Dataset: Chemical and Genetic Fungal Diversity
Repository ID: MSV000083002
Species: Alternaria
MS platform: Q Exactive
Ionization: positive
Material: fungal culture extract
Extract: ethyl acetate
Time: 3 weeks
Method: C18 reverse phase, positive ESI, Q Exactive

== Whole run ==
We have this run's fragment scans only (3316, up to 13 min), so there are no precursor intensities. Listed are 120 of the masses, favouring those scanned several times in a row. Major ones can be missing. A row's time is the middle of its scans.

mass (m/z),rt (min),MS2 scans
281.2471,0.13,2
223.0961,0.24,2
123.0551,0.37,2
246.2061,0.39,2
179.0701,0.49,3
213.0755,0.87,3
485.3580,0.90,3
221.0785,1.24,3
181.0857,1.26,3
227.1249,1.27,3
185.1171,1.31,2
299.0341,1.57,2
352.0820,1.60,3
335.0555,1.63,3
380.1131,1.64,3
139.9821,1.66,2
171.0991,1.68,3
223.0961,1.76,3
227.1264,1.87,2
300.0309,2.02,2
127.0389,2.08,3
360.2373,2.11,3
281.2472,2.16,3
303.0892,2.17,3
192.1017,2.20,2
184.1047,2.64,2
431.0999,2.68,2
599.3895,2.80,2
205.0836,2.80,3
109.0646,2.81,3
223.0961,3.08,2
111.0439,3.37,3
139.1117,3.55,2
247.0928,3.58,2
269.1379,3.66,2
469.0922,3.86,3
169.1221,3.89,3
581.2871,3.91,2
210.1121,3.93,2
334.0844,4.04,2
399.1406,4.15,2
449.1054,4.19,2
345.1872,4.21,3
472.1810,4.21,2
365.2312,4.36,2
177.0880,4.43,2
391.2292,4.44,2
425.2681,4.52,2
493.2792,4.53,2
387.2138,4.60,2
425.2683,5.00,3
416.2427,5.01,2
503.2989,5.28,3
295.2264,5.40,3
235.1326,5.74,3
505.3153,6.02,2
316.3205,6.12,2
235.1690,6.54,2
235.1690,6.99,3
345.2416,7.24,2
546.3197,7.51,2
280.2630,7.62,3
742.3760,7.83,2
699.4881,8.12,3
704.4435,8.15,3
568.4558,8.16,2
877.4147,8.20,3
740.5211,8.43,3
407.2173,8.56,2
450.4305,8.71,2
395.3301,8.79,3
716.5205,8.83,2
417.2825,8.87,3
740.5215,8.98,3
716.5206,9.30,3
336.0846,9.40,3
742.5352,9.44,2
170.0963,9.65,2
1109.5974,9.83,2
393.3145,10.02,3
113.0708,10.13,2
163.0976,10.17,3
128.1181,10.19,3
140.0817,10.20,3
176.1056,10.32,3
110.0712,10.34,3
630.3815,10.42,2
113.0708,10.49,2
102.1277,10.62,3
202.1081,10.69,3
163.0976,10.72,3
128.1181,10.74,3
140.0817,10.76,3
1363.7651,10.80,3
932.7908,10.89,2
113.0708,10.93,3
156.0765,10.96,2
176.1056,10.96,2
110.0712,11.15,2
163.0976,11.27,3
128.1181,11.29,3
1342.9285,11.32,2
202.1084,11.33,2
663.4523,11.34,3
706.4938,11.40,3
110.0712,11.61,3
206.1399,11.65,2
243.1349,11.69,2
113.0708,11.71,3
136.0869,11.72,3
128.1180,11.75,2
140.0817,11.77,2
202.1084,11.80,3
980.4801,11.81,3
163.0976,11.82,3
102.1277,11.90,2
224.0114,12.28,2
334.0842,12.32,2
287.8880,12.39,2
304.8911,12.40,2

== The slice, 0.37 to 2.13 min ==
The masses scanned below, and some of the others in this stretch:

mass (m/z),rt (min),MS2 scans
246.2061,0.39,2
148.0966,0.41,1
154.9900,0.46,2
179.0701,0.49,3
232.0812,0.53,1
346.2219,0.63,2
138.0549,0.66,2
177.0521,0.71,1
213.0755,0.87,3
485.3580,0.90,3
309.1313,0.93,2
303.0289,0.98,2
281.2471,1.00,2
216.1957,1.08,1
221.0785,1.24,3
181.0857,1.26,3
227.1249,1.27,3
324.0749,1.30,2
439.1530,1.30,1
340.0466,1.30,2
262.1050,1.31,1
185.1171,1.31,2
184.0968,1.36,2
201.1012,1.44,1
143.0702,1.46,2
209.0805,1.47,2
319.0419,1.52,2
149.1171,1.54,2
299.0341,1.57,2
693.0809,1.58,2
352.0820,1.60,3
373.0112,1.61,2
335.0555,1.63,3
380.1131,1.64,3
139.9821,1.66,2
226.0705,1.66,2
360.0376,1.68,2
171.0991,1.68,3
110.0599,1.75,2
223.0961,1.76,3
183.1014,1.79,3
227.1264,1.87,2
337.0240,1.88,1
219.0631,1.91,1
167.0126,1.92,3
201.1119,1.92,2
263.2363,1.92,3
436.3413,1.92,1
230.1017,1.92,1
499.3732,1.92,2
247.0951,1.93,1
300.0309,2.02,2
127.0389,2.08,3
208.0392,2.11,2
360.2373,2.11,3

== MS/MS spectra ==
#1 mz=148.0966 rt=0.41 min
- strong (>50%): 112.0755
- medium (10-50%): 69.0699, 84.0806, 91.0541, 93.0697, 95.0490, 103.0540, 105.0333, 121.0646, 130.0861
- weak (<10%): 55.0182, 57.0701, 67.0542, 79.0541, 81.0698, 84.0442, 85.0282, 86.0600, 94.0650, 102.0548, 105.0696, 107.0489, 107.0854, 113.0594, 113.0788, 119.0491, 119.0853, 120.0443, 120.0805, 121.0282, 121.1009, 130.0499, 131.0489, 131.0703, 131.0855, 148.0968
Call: Composition C6H14NO3+; not identified further. Confidence 1.00.
Fragment ions: 67.0542 = C5H7+; 69.0699 = C5H9+; 84.0442 = C4H6NO+; 84.0806 = C5H10N+; 86.0600 = C4H8NO+; 95.0490 = C6H7O+; 112.0755 = C6H10NO+; 130.0861 = C6H12NO2+; 131.0703 = C6H11O3+; 148.0968 = C6H14NO3+ precursor

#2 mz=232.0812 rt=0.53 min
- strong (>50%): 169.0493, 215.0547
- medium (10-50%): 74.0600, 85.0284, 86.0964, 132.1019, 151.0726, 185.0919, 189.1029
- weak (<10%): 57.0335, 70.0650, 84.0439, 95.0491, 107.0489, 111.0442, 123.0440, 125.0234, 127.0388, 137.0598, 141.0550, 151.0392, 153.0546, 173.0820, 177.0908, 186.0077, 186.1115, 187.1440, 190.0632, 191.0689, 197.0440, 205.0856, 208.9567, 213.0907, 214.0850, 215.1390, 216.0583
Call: Composition C9H14NO6+; not identified further. Confidence 1.00.
Fragment ions: 85.0284 = C4H5O2+; 95.0491 = C6H7O+; 107.0489 = C7H7O+; 111.0442 = C6H7O2+; 123.0440 = C7H7O2+; 125.0234 = C6H5O3+; 127.0388 = C6H7O3+; 137.0598 = C8H9O2+; 141.0550 = C7H9O3+; 151.0392 = C8H7O3+; 153.0546 = C8H9O3+; 169.0493 = C8H9O4+; 197.0440 = C9H9O5+; 215.0547 = C9H11O6+

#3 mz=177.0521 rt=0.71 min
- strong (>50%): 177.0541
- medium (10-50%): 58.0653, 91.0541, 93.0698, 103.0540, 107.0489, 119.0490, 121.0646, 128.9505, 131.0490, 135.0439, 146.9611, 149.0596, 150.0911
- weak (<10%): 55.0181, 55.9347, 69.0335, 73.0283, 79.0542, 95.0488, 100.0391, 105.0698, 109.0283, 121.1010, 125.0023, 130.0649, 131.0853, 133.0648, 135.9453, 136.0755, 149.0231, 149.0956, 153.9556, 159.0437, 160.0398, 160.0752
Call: Small ions: 121.0646 C8H9O+, 109.0283 C6H5O2+, 107.0489 C7H7O+, 105.0698 C8H9+, 100.0391 C4H6NO2+, 95.0488 C6H7O+, 93.0698 C7H9+, 91.0541 C7H7+, 79.0542 C6H7+, 73.0283 C3H5O2+, 69.0335 C4H5O+, 58.0653 C3H8N+, 55.0181 C3H3O+.

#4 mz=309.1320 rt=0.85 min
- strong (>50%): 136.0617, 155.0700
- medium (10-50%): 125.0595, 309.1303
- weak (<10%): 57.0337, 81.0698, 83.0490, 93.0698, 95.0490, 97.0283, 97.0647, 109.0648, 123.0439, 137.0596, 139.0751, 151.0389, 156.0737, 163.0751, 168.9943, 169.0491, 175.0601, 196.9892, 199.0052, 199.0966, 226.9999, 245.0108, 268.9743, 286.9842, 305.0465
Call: Possibly a dimer of the ion at 155.0700. Small ions: 155.0700 C8H11O3+, 137.0596 C8H9O2+, 136.0617 C5H6N5+, 125.0595 C7H9O2+, 123.0439 C7H7O2+.

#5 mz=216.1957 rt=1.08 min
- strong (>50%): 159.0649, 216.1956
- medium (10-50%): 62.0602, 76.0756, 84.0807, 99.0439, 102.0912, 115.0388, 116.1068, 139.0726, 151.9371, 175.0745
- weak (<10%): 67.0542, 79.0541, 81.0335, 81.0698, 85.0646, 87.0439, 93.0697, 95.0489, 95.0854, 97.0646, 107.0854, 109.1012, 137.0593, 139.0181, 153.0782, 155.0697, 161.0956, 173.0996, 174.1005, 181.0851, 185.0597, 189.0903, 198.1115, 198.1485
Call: Tentative composition C12H26NO2+. The call may need more than this one scan. Confidence 0.65.
Fragment ions: 62.0602 = C2H8NO+; 67.0542 = C5H7+; 76.0756 = C3H10NO+; 79.0541 = C6H7+; 81.0335 = C5H5O+; 81.0698 = C6H9+; 84.0807 = C5H10N+; 85.0646 = C5H9O+; 87.0439 = C4H7O2+; 93.0697 = C7H9+; 95.0489 = C6H7O+; 95.0854 = C7H11+; 97.0646 = C6H9O+; 99.0439 = C5H7O2+; 102.0912 = C5H12NO+; 107.0854 = C8H11+; 109.1012 = C8H13+; 116.1068 = C6H14NO+; 216.1956 = C12H26NO2+ precursor

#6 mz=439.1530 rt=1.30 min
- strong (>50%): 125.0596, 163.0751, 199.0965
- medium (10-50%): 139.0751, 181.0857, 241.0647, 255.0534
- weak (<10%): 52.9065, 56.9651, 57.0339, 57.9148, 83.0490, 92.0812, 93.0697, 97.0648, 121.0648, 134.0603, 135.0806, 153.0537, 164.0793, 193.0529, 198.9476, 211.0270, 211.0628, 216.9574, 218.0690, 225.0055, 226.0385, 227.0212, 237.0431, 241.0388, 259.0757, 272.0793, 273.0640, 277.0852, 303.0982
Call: Candidate ion formulas, none certain: C20H27N2O7S+ 0.32. Small ions: 135.0806 C9H11O+, 125.0596 C7H9O2+, 121.0648 C8H9O+, 93.0697 C7H9+, 83.0490 C5H7O+, 57.0339 C3H5O+.

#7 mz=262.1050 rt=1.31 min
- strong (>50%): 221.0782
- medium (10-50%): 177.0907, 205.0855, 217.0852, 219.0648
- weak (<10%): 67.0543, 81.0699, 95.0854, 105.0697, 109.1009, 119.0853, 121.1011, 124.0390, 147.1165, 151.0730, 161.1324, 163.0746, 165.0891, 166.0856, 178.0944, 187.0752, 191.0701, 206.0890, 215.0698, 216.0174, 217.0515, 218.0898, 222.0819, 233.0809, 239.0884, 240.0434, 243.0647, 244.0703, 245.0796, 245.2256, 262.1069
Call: Composition C12H17NNaO4+; not identified further. This ion alone may not settle the call. Confidence 0.95.
Fragment ions: 81.0699 = C6H9+; 95.0854 = C7H11+; 105.0697 = C8H9+; 109.1009 = C8H13+; 124.0390 = C6H6NO2+; 147.1165 = C11H15+; 151.0730 = C7H12NaO2+; 163.0746 = C10H11O2+; 165.0891 = C8H14NaO2+; 177.0907 = C11H13O2+; 187.0752 = C12H11O2+; 191.0701 = C11H11O3+; 205.0855 = C12H13O3+; 221.0782 = C10H14NaO4+; 262.1069 = C12H17NNaO4+ precursor

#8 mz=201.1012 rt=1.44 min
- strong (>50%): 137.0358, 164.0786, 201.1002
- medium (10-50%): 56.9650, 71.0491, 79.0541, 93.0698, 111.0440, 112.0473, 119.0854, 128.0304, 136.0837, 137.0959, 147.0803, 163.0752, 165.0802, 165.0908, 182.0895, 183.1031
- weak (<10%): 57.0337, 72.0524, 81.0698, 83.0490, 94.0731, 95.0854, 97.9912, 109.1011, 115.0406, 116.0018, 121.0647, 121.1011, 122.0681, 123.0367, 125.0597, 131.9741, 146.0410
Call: Small ions: 137.0959 C9H13O+, 125.0597 C7H9O2+, 121.1011 C9H13+, 121.0647 C8H9O+, 119.0854 C9H11+, 109.1011 C8H13+, 95.0854 C7H11+, 93.0698 C7H9+, 83.0490 C5H7O+, 81.0698 C6H9+, 79.0541 C6H7+, 71.0491 C4H7O+, 57.0337 C3H5O+.

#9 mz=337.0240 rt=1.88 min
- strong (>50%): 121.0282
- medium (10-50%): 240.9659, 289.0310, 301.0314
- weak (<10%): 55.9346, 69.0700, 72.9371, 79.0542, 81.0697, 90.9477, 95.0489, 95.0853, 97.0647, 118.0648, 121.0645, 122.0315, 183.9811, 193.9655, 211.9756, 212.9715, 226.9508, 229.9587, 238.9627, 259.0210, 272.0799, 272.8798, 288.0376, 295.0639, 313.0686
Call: Reads as iron adduct ion (FeC13H15NO6+). This scan alone may not settle the call. Confidence 0.81.

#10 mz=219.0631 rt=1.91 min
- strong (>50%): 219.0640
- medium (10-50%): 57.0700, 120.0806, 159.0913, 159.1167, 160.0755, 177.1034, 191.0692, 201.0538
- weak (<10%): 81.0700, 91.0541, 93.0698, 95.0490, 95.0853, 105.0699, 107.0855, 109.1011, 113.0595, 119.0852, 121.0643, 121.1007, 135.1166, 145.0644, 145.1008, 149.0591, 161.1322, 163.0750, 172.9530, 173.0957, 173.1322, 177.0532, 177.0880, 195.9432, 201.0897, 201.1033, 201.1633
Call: Precursor loses CO to 191.0692, C2H2O to 177.0532. Small ions: 121.0643 C8H9O+, 119.0852 C9H11+, 113.0595 C6H9O2+, 107.0855 C8H11+, 105.0699 C8H9+, 95.0853 C7H11+, 95.0490 C6H7O+, 93.0698 C7H9+, 91.0541 C7H7+, 81.0700 C6H9+, 57.0700 C4H9+.

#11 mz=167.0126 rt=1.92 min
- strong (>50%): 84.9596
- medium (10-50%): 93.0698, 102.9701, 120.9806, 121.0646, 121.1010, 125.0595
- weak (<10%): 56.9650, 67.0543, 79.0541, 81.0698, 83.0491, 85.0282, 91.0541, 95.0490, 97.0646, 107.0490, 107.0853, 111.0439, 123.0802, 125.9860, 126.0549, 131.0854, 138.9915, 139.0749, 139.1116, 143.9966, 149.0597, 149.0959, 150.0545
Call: Reads as calcium adduct ion (CaC5H7N2O2+). This scan alone may not settle the call. Confidence 0.87.

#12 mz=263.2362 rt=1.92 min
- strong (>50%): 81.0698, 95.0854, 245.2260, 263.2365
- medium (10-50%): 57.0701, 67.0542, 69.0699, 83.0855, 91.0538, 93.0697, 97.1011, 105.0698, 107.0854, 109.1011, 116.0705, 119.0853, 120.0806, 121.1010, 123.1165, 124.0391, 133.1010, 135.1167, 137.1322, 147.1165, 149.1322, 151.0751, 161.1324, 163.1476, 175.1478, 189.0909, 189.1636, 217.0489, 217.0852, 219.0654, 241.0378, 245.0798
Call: Precursor loses H2O to 245.2260. Small ions: 163.1476 C12H19+, 161.1324 C12H17+, 149.1322 C11H17+, 147.1165 C11H15+, 137.1322 C10H17+, 135.1167 C10H15+, 133.1010 C10H13+, 123.1165 C9H15+, 121.1010 C9H13+, 119.0853 C9H11+, 109.1011 C8H13+, 107.0854 C8H11+, 105.0698 C8H9+, 97.1011 C7H13+, 95.0854 C7H11+, 93.0697 C7H9+, 91.0538 C7H7+, 83.0855 C6H11+, 81.0698 C6H9+, 69.0699 C5H9+, 67.0542 C5H7+, 57.0701 C4H9+.

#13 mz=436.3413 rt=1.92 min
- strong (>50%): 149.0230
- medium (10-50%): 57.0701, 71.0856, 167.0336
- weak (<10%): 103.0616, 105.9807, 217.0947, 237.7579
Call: Ion C26H46NO4+, likely [M+NH4]+ of C26H42O4; structure open. Confidence 0.91. Class: Benzene and substituted derivatives.
Fragment ions: 57.0701 = C4H9+; 71.0856 = C5H11+; 149.0230 = C8H5O3+; 167.0336 = C8H7O4+
Ranked candidates for C26H42O4 [M+NH4]+: Dinonyl phthalate, CCCCCCCCCOC(=O)c1ccccc1C(=O)OCCCCCCCCC (0.11); Octyl decyl phthalate, CCCCCCCCCCOC(=O)c1ccccc1C(=O)OCCCCCCCC (0.05); 1-O-heptyl 2-O-undecyl benzene-1,2-dicarboxylate, CCCCCCCCCCCOC(=O)c1ccccc1C(=O)OCCCCCCC (0.04); bis(2-ethylheptyl) benzene-1,2-dicarboxylate, CCCCCC(CC)COC(=O)c1ccccc1C(=O)OCC(CC)CCCCC (0.03); other (0.77)

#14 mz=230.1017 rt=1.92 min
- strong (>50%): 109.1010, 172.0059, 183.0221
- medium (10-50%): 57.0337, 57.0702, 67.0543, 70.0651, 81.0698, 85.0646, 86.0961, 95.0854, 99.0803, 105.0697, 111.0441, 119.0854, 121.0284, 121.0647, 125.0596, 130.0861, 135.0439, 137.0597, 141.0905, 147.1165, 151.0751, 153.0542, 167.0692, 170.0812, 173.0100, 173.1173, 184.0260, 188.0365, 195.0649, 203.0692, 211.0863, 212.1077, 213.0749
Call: Composition C10H16NO5+; not identified further. Confidence 1.00.
Fragment ions: 57.0337 = C3H5O+; 57.0702 = C4H9+; 67.0543 = C5H7+; 81.0698 = C6H9+; 85.0646 = C5H9O+; 95.0854 = C7H11+; 99.0803 = C6H11O+; 105.0697 = C8H9+; 109.1010 = C8H13+; 111.0441 = C6H7O2+; 119.0854 = C9H11+; 121.0284 = C7H5O2+; 121.0647 = C8H9O+; 125.0596 = C7H9O2+; 135.0439 = C8H7O2+; 137.0597 = C8H9O2+; 141.0905 = C8H13O2+; 151.0751 = C9H11O2+; 153.0542 = C8H9O3+; 167.0692 = C9H11O3+; 170.0812 = C8H12NO3+; 195.0649 = C10H11O4+; 213.0749 = C10H13O5+

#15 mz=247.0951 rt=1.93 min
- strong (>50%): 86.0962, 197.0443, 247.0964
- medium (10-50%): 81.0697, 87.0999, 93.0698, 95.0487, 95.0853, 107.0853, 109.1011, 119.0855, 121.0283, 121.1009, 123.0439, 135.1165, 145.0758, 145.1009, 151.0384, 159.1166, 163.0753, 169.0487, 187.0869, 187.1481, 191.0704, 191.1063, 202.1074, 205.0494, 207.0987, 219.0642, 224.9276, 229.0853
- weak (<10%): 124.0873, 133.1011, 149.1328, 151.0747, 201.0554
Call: Precursor loses H2O to 229.0853, C2H4 to 219.0642, C3H6 to 205.0494, C6H6 to 169.0487. Small ions: 159.1166 C12H15+, 151.0384 C8H7O3+, 145.1009 C11H13+, 145.0758 C9H9N2+, 135.1165 C10H15+, 133.1011 C10H13+, 123.0439 C7H7O2+, 121.1009 C9H13+, 119.0855 C9H11+, 109.1011 C8H13+, 107.0853 C8H11+, 95.0853 C7H11+, 95.0487 C6H7O+, 93.0698 C7H9+, 86.0962 C5H12N+, 81.0697 C6H9+.

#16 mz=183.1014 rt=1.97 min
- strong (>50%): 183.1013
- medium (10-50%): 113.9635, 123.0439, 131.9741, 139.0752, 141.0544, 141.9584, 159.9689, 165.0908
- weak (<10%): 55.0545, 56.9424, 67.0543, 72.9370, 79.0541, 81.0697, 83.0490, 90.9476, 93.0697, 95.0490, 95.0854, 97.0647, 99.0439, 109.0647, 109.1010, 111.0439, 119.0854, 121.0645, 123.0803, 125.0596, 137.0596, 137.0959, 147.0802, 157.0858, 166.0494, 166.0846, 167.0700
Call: Ion C10H15O3+, likely [M+H]+ of C10H14O3; structure open.

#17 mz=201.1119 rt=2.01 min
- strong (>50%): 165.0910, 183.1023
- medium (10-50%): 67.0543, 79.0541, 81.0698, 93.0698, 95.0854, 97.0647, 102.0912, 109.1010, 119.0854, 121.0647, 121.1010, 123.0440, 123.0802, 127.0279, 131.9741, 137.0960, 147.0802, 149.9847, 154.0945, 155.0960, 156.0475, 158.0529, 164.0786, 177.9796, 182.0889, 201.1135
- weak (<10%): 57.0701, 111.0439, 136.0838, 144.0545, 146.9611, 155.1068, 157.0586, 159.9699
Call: Ion C10H17O4+, likely [M+H]+ of C10H16O4; structure open. Confidence 0.89.
Fragment ions: 57.0701 = C4H9+; 67.0543 = C5H7+; 79.0541 = C6H7+; 81.0698 = C6H9+; 93.0698 = C7H9+; 95.0854 = C7H11+; 97.0647 = C6H9O+; 109.1010 = C8H13+; 111.0439 = C6H7O2+; 119.0854 = C9H11+; 121.0647 = C8H9O+; 121.1010 = C9H13+; 123.0440 = C7H7O2+; 123.0802 = C8H11O+; 137.0960 = C9H13O+; 147.0802 = C10H11O+; 155.1068 = C9H15O2+; 165.0910 = C10H13O2+; 183.1023 = C10H15O3+; 201.1135 = C10H17O4+ precursor

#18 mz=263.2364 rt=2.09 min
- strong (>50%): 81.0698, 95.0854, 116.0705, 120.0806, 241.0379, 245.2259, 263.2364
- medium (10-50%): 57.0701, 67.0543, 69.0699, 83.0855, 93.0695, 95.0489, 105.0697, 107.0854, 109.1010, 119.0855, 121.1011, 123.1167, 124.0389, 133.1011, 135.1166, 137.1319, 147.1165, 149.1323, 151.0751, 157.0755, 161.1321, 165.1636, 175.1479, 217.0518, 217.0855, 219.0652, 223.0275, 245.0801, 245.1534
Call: Precursor loses H2O to 245.2259. Small ions: 165.1636 C12H21+, 161.1321 C12H17+, 149.1323 C11H17+, 147.1165 C11H15+, 137.1319 C10H17+, 135.1166 C10H15+, 133.1011 C10H13+, 123.1167 C9H15+, 121.1011 C9H13+, 119.0855 C9H11+, 109.1010 C8H13+, 107.0854 C8H11+, 105.0697 C8H9+, 95.0854 C7H11+, 95.0489 C6H7O+, 93.0695 C7H9+, 83.0855 C6H11+, 81.0698 C6H9+, 69.0699 C5H9+, 67.0543 C5H7+, 57.0701 C4H9+.

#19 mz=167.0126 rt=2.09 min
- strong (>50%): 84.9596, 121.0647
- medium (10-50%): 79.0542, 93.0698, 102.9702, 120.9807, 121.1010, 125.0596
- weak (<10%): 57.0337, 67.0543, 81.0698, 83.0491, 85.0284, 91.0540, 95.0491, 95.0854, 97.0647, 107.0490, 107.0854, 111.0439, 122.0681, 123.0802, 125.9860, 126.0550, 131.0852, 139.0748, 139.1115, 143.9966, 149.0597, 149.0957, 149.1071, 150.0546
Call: Reads as calcium adduct ion (CaC5H7N2O2+). This scan alone may not settle the call. Confidence 0.87.

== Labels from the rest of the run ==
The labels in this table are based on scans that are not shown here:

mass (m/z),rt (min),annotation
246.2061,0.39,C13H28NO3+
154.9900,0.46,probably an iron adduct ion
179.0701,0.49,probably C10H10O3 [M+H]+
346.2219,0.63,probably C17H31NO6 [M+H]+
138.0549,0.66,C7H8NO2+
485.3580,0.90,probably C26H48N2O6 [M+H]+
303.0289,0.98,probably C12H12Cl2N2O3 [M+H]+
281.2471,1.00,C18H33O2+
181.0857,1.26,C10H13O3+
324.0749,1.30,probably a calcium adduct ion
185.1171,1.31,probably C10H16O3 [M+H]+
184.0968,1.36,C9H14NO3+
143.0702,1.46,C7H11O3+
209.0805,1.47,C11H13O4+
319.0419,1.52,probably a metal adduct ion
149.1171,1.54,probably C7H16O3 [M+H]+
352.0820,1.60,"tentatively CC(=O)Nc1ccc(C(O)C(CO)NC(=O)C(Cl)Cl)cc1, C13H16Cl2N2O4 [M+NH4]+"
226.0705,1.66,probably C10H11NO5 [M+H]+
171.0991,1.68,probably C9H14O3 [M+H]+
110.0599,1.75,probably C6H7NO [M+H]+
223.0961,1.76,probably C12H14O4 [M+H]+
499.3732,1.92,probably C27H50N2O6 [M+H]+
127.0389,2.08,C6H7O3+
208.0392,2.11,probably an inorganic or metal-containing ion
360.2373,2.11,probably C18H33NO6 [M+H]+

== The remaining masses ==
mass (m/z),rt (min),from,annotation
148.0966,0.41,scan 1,C6H14NO3+
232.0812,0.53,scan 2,C9H14NO6+
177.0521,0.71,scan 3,unlabelled
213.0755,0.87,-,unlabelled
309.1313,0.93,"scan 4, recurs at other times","unlabelled (perhaps background, or a peak's tail)"
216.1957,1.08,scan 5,tentatively C12H26NO2+
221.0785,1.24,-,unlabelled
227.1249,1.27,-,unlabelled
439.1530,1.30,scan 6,unlabelled
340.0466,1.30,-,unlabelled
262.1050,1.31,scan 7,probably C12H17NNaO4+
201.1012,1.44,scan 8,unlabelled
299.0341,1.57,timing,probably [M+H-2H2O]+ of the molecule that gives 352.0820 (tentatively CC(=O)Nc1ccc(C(O)C(CO)NC(=O)C(Cl)Cl)cc1)
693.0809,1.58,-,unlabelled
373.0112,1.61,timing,probably [M+K]+ of the molecule that gives 352.0820 (tentatively CC(=O)Nc1ccc(C(O)C(CO)NC(=O)C(Cl)Cl)cc1)
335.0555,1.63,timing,probably [M+H]+ of the molecule that gives 352.0820 (tentatively CC(=O)Nc1ccc(C(O)C(CO)NC(=O)C(Cl)Cl)cc1)
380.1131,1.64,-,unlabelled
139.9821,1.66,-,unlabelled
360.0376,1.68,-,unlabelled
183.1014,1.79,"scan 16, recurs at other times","probably C10H14O3 [M+H]+ (perhaps background, or a peak's tail)"
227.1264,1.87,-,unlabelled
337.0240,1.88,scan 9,probably an iron adduct ion
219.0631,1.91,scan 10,unlabelled
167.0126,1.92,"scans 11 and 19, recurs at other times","probably a calcium adduct ion (perhaps background, or a peak's tail)"
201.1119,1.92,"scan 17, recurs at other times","probably C10H16O4 [M+H]+ (perhaps background, or a peak's tail)"
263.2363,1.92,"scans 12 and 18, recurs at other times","unlabelled (perhaps background, or a peak's tail)"
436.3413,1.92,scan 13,probably C26H42O4 [M+NH4]+
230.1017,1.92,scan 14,C10H16NO5+
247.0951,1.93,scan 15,unlabelled
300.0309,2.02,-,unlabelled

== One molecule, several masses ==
- At 1.60 min, 4 masses probably come from one molecule, tentatively CC(=O)Nc1ccc(C(O)C(CO)NC(=O)C(Cl)Cl)cc1 (C13H16Cl2N2O4): 352.0820 [M+NH4]+, 335.0555 [M+H]+, 373.0112 [M+K]+ and 299.0341 [M+H-2H2O]+.